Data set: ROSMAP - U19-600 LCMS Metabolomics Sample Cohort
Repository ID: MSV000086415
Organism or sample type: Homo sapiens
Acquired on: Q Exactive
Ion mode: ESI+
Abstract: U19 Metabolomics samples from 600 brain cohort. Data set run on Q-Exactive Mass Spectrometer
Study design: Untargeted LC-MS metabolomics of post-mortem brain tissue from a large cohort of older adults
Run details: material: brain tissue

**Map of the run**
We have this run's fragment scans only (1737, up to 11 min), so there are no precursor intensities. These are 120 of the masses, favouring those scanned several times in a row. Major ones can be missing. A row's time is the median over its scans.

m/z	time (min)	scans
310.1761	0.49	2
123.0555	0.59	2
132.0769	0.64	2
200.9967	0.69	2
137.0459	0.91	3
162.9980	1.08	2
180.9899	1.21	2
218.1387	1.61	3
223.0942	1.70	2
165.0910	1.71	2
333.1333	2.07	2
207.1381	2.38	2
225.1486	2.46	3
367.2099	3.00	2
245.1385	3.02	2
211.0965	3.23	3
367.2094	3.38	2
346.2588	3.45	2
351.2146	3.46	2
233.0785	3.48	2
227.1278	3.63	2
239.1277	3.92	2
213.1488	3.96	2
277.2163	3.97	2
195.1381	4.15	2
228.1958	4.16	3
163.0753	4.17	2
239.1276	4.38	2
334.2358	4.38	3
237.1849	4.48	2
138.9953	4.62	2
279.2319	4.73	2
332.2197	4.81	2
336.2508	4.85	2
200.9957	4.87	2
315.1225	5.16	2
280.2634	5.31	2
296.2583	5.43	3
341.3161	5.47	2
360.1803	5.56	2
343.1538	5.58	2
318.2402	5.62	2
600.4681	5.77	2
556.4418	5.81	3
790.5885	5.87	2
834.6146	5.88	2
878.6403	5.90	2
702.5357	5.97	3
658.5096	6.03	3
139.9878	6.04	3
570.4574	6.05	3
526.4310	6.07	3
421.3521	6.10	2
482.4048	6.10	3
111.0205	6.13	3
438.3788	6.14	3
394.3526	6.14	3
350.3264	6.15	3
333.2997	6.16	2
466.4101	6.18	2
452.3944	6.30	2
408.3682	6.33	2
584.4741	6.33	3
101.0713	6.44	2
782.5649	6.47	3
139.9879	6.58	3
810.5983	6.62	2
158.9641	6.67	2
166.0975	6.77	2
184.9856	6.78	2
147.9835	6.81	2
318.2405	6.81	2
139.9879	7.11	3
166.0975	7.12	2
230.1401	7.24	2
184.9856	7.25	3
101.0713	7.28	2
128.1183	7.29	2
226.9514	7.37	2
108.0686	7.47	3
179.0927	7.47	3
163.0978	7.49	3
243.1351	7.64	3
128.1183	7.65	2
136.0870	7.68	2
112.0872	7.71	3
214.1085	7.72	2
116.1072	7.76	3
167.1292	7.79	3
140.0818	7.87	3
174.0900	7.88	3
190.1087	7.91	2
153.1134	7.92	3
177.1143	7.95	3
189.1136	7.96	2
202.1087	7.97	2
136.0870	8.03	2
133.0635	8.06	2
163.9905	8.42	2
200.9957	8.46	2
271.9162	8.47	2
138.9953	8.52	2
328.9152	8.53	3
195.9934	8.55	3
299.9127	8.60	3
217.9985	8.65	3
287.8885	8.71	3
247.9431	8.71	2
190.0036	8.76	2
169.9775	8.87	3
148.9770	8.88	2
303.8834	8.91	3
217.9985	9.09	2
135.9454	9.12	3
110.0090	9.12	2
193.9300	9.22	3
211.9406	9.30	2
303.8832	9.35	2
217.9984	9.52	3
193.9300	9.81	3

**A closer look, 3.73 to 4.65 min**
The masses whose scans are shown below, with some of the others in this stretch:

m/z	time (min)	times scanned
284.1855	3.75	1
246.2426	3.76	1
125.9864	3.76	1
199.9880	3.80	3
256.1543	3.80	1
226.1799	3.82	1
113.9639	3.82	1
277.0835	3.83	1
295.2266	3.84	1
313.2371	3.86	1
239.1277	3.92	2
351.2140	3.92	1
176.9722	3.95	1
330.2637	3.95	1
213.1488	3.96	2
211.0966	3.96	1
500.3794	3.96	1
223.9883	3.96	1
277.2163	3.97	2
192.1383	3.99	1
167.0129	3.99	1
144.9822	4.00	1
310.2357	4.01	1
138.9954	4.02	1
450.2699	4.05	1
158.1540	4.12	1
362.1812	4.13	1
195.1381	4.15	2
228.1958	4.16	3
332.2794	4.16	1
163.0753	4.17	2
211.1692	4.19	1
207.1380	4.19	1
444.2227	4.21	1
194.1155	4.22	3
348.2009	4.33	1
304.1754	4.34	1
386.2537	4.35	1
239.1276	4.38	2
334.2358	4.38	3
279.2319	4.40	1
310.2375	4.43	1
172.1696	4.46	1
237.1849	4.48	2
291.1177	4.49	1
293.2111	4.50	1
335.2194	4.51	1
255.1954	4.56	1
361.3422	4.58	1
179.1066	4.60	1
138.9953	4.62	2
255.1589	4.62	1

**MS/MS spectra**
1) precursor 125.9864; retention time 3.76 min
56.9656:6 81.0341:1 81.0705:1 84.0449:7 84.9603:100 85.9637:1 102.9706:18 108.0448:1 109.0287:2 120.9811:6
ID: Likely calcium adduct ion: CaC3H4NO2+.

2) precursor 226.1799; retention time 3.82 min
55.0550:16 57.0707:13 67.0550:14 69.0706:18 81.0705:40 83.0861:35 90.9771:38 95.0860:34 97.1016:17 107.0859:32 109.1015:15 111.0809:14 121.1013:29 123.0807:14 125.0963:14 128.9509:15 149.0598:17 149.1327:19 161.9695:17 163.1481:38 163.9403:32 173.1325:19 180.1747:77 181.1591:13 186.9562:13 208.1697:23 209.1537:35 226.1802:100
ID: Composition C13H24NO2+; not identified further.
Assigned peaks: 226.1802 C13H24NO2+ (precursor) | 209.1537 C13H21O2+ (loss of NH3) | 208.1697 C13H22NO+ (loss of H2O) | 181.1591 C12H21O+ (loss of CH3NO) | 180.1747 C12H22N+ (loss of CH2O2) | 173.1325 C13H17+ (loss of 2 H2O + NH3) | 163.1481 C12H19+ (loss of CH5NO2) | 149.1327 C11H17+ (loss of C2H7NO2) | 125.0963 C8H13O+ | 123.0807 C8H11O+ | 121.1013 C9H13+ | 111.0809 C7H11O+ | 109.1015 C8H13+ | 107.0859 C8H11+ | 97.1016 C7H13+ | 95.0860 C7H11+ | 83.0861 C6H11+ | 81.0705 C6H9+ | 69.0706 C5H9+ | 67.0550 C5H7+ | 57.0707 C4H9+ | 55.0550 C4H7+

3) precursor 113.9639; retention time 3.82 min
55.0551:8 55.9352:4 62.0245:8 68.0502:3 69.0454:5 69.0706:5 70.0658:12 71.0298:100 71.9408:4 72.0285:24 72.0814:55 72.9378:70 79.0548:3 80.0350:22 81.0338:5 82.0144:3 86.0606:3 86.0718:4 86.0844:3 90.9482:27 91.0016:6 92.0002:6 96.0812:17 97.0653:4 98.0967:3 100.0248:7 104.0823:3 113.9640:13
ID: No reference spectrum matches. No formula scored well.

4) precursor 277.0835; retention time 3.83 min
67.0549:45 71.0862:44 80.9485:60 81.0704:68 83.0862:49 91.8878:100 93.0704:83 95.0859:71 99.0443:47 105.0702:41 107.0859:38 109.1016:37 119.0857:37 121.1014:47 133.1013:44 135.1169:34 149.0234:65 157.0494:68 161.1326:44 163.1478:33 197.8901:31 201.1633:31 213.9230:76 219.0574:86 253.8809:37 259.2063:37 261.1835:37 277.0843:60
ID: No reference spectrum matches. No formula scored well. Small ions: 149.0234 C8H5O3+, 135.1169 C10H15+, 133.1013 C10H13+, 121.1014 C9H13+, 119.0857 C9H11+, 109.1016 C8H13+, 107.0859 C8H11+, 105.0702 C8H9+, 99.0443 C5H7O2+, 95.0859 C7H11+, 93.0704 C7H9+, 83.0862 C6H11+, 81.0704 C6H9+. Possible markers: 149.0234 (phthalate).

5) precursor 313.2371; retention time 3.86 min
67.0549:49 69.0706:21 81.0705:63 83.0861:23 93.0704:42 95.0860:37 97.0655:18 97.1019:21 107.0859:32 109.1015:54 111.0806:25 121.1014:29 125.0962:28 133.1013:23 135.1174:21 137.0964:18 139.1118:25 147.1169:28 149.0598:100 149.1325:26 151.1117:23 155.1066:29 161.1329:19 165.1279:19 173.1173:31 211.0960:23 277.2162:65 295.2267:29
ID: Likely formula C18H32O4 ([M+H]+, ion C18H33O4+).
Assigned peaks: 295.2267 C18H31O3+ (loss of H2O) | 277.2162 C18H29O2+ (loss of 2 H2O) | 173.1173 C9H17O3+ | 165.1279 C11H17O+ | 161.1329 C12H17+ | 155.1066 C9H15O2+ | 151.1117 C10H15O+ | 149.1325 C11H17+ | 149.0598 C9H9O2+ | 147.1169 C11H15+ | 139.1118 C9H15O+ | 137.0964 C9H13O+ | 135.1174 C10H15+ | 133.1013 C10H13+ | 125.0962 C8H13O+ | 121.1014 C9H13+ | 111.0806 C7H11O+ | 109.1015 C8H13+ | 107.0859 C8H11+ | 97.1019 C7H13+ | 97.0655 C6H9O+ | 95.0860 C7H11+ | 93.0704 C7H9+ | 83.0861 C6H11+ | 81.0705 C6H9+ | 69.0706 C5H9+ | 67.0549 C5H7+

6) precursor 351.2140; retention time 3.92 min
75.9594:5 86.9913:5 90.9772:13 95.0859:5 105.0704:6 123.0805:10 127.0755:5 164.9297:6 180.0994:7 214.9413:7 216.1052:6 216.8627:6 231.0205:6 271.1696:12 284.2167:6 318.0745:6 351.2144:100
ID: Composition C18H32NaO5+; not identified further. Another ion of the same compound would help confirm this.

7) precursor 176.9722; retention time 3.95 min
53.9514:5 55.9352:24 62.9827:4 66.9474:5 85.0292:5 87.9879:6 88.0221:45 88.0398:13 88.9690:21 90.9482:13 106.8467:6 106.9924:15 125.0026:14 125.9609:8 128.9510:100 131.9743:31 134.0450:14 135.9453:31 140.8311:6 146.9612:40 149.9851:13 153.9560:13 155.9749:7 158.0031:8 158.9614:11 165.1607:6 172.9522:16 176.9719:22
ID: Likely inorganic or metal-containing ion.

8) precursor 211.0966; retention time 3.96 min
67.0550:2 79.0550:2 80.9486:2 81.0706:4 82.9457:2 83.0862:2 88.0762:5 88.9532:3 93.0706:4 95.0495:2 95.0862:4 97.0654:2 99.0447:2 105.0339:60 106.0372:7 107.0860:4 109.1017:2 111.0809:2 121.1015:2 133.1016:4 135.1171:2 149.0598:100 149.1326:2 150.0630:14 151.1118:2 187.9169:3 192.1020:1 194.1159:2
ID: [M+H]+ of C11H14O4, probably 2-(2-Hydroxyethoxy)ethyl benzoate, O=C(OCCOCCO)c1ccccc1.
Structure candidates for C11H14O4 [M+H]+, most likely first: 2-(2-Hydroxyethoxy)ethyl benzoate, O=C(OCCOCCO)c1ccccc1, p=73% | something else, p=27%
Assigned peaks: 149.0598 C9H9O2+ (*CCOC(=O)c1ccccc1) | 105.0339 C7H5O+ benzoyl | 81.0706 C6H9+

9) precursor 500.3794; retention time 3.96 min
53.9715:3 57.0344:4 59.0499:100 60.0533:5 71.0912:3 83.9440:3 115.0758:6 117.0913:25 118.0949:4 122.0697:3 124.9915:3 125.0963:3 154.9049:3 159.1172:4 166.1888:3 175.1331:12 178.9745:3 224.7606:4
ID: [M+NH4]+ of C24H50O9, probably PPG (8), CC(O)COC(C)COC(C)COC(C)COC(C)COC(C)COC(C)COC(C)CO.
Structure candidates for C24H50O9 [M+NH4]+, most likely first: PPG (8), CC(O)COC(C)COC(C)COC(C)COC(C)COC(C)COC(C)COC(C)CO, p=70% | CC(O)COC(C)COC(C)COC(C)COCC(C)OCC(C)OCC(C)OCC(C)O, p=6% | something else, p=24%
Assigned peaks: 175.1331 C9H19O3+ | 117.0913 C6H13O2+ | 115.0758 C6H11O2+ | 59.0499 C3H7O+ | 57.0344 C3H5O+

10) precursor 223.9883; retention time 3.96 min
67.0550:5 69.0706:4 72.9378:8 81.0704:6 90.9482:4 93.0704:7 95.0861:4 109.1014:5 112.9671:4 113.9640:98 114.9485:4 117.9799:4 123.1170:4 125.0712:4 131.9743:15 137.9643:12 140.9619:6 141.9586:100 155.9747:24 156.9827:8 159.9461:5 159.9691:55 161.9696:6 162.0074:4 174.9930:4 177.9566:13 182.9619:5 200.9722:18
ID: Likely inorganic or metal-containing ion.

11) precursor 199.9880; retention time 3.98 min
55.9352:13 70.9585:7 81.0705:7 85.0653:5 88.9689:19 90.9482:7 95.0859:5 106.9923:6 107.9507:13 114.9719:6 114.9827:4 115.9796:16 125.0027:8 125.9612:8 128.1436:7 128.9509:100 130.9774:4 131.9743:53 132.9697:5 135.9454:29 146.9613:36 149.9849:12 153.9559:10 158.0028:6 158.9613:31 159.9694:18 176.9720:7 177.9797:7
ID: Likely inorganic or metal-containing ion.

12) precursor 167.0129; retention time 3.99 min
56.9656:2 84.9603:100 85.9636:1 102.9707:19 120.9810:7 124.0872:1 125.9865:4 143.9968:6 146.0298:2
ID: Likely inorganic or metal-containing ion.

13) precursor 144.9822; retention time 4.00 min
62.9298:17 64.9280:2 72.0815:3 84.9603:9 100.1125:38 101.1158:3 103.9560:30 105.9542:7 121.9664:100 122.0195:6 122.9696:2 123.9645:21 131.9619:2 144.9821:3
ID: Likely inorganic or metal-containing ion.

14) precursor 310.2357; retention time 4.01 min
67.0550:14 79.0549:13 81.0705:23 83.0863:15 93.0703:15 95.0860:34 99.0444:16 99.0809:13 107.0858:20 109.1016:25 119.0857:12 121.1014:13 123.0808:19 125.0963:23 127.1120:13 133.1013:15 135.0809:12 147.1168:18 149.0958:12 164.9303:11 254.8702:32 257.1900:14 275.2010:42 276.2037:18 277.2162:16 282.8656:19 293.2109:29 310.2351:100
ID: Tentative composition C16H33NNaO3+. Another ion of the same compound would help confirm this.
Assigned peaks: 310.2351 C16H33NNaO3+ (precursor) | 149.0958 C10H13O+ | 147.1168 C11H15+ | 135.0809 C9H11O+ | 133.1013 C10H13+ | 127.1120 C8H15O+ | 125.0963 C8H13O+ | 123.0808 C8H11O+ | 121.1014 C9H13+ | 119.0857 C9H11+ | 109.1016 C8H13+ | 107.0858 C8H11+ | 99.0809 C6H11O+ | 99.0444 C5H7O2+ | 95.0860 C7H11+ | 93.0703 C7H9+ | 83.0863 C6H11+ | 81.0705 C6H9+ | 79.0549 C6H7+ | 67.0550 C5H7+

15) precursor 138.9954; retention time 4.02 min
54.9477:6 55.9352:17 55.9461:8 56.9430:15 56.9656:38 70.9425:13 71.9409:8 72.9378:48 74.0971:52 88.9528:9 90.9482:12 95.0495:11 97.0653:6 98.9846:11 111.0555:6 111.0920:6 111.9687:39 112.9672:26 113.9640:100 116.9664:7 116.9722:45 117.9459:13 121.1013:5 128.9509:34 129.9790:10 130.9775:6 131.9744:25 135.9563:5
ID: Likely inorganic or metal-containing ion.

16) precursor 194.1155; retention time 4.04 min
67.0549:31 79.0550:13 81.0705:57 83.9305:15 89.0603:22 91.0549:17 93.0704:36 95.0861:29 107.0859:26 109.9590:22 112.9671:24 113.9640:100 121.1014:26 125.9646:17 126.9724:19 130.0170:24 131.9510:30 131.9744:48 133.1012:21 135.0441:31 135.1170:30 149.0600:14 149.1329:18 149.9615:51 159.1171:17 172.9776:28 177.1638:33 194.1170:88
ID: Tentative composition C9H17NNaO2+. Another ion of the same compound would help confirm this. Some main peaks are unassigned, so the spectrum may be mixed.

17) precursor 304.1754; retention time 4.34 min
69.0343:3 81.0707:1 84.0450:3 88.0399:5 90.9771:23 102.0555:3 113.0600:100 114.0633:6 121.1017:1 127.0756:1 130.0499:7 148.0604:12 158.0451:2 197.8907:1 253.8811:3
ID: [M+NH4]+ of C14H22O6; best candidate, uncertain: C=C(C)C(=O)OCCOCCOCCOC(=O)C(=C)C.
Structure candidates for C14H22O6 [M+NH4]+, most likely first: C=C(C)C(=O)OCCOCCOCCOC(=O)C(=C)C, p=68% | CC=CC(=O)OCCOCCOCCOC(=O)C=CC, p=4% | C=C(C)C(=O)OC(C)OCCOC(C)OC(=O)C(=C)C, p=3% | C=C(C)C(=O)OC(C)OC(C)OC(C)OC(=O)C(=C)C, p=3% | something else, p=22%
Assigned peaks: 113.0600 C6H9O2+

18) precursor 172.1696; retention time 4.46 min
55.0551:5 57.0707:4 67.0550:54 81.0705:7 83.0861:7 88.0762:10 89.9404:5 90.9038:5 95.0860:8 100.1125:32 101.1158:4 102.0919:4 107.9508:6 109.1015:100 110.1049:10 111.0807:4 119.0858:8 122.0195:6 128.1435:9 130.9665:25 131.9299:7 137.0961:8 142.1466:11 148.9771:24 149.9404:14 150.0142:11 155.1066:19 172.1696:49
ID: Likely formula C10H21NO ([M+H]+, ion C10H22NO+).
Assigned peaks: 172.1696 C10H22NO+ (precursor) | 128.1435 C8H18N+ (loss of C2H4O) | 109.1015 C8H13+ | 102.0919 C5H12NO+ (loss of C5H10) | 100.1125 C6H14N+ (loss of C4H8O) | 95.0860 C7H11+ | 88.0762 C4H10NO+ (loss of C6H12) | 83.0861 C6H11+ (loss of C4H11NO) | 81.0705 C6H9+ | 67.0550 C5H7+ | 57.0707 C4H9+ | 55.0551 C4H7+

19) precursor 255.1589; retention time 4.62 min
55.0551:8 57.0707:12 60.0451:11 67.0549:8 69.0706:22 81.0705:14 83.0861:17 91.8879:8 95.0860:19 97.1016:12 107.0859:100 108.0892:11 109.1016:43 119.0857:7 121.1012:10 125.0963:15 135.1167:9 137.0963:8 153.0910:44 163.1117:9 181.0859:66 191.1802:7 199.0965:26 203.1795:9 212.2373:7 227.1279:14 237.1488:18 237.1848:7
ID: Likely formula C14H22O4 ([M+H]+, ion C14H23O4+).
Structure candidates for C14H22O4 [M+H]+, most likely first: CCCCOC(=O)C1CC(C)=C(C)CC1C(=O)O, p=5% | CC(C)COC(=O)C12CCC(C)(C(=O)O1)C2(C)C, p=5% | CC1=C(C)CC(C(=O)OCC(C)C)C(C(=O)O)C1, p=3% | CCCCOC(=O)C12CCC(C)(C(=O)O1)C2(C)C (in silico), p=3% | something else, p=84%
Assigned peaks: 237.1488 C14H21O3+ (loss of H2O) | 227.1279 C12H19O4+ (loss of C2H4) | 199.0965 C10H15O4+ (loss of C4H8) | 181.0859 C10H13O3+ (loss of C4H10O) | 163.1117 C11H15O+ (loss of C3H8O3) | 153.0910 C9H13O2+ | 137.0963 C9H13O+ | 135.1167 C10H15+ | 125.0963 C8H13O+ | 121.1012 C9H13+ | 119.0857 C9H11+ | 109.1016 C8H13+ | 107.0859 C8H11+ | 97.1016 C7H13+ | 95.0860 C7H11+ | 83.0861 C6H11+ | 81.0705 C6H9+ | 69.0706 C5H9+ | 67.0549 C5H7+ | 57.0707 C4H9+ | 55.0551 C4H7+

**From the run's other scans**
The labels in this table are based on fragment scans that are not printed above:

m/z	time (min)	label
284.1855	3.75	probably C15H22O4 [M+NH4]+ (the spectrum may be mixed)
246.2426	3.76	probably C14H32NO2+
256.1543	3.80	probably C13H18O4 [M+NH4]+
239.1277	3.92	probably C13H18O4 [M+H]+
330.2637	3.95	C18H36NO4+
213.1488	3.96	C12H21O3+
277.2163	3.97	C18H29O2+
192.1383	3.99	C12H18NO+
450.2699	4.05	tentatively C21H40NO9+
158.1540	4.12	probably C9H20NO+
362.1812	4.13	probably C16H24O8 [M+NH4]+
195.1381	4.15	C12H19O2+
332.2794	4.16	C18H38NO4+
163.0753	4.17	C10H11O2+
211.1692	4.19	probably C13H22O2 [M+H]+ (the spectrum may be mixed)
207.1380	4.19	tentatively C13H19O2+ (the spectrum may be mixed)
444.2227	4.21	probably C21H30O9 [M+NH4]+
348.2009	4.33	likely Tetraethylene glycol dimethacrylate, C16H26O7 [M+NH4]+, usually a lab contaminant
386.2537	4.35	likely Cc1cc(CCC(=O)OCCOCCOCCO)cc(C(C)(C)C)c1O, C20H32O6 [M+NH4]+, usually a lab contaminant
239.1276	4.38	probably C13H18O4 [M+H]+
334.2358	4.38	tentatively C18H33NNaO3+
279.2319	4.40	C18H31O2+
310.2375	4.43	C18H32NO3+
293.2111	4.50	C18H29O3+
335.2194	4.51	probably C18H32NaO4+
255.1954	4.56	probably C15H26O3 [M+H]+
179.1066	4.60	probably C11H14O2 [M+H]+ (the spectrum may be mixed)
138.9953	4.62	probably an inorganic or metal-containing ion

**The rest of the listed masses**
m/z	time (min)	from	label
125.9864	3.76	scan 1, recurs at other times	probably a calcium adduct ion (perhaps background, or a peak's tail)
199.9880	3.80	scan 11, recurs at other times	probably an inorganic or metal-containing ion (perhaps background, or a peak's tail)
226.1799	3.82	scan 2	C13H24NO2+
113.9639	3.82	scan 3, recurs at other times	unknown (perhaps background, or a peak's tail)
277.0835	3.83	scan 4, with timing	probably [M+K]+ of the molecule that gives 256.1543 (C13H18O4)
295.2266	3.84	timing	probably [M+H-H2O]+ of the molecule that gives 313.2371 (C18H32O4)
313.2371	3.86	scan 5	probably C18H32O4 [M+H]+
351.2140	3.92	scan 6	probably C18H32NaO5+
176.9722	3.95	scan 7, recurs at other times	probably an inorganic or metal-containing ion (perhaps background, or a peak's tail)
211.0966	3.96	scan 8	likely 2-(2-Hydroxyethoxy)ethyl benzoate, C11H14O4 [M+H]+, usually a lab contaminant
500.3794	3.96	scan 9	likely PPG (8), C24H50O9 [M+NH4]+, usually a lab contaminant
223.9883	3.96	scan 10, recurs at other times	probably an inorganic or metal-containing ion (perhaps background, or a peak's tail)
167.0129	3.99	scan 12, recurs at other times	probably an inorganic or metal-containing ion (perhaps background, or a peak's tail)
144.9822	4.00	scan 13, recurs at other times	probably an inorganic or metal-containing ion (perhaps background, or a peak's tail)
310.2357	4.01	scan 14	tentatively C16H33NNaO3+
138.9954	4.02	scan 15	probably an inorganic or metal-containing ion
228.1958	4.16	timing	probably [M+NH4]+ of the molecule that gives 211.1692 (C13H22O2)
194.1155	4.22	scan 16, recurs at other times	tentatively C9H17NNaO2+ (the spectrum may be mixed) (perhaps background, or a peak's tail)
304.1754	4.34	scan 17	tentatively C=C(C)C(=O)OCCOCCOCCOC(=O)C(=C)C, C14H22O6 [M+NH4]+, usually a lab contaminant
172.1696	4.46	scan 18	probably C10H21NO [M+H]+
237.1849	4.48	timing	probably [M+H-H2O]+ of the molecule that gives 255.1954 (C15H26O3)
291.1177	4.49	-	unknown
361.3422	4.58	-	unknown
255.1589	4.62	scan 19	probably C14H22O4 [M+H]+

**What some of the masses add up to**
- At 3.80 min, 2 masses probably come from one molecule, C13H18O4: 256.1543 [M+NH4]+ and 277.0835 [M+K]+.
- At 3.86 min, 2 masses probably come from one molecule, C18H32O4: 313.2371 [M+H]+ and 295.2266 [M+H-H2O]+.
- At 4.19 min, 2 masses probably come from one molecule, C13H22O2: 211.1692 [M+H]+ and 228.1958 [M+NH4]+.
- At 4.56 min, 2 masses probably come from one molecule, C15H26O3: 255.1954 [M+H]+ and 237.1849 [M+H-H2O]+.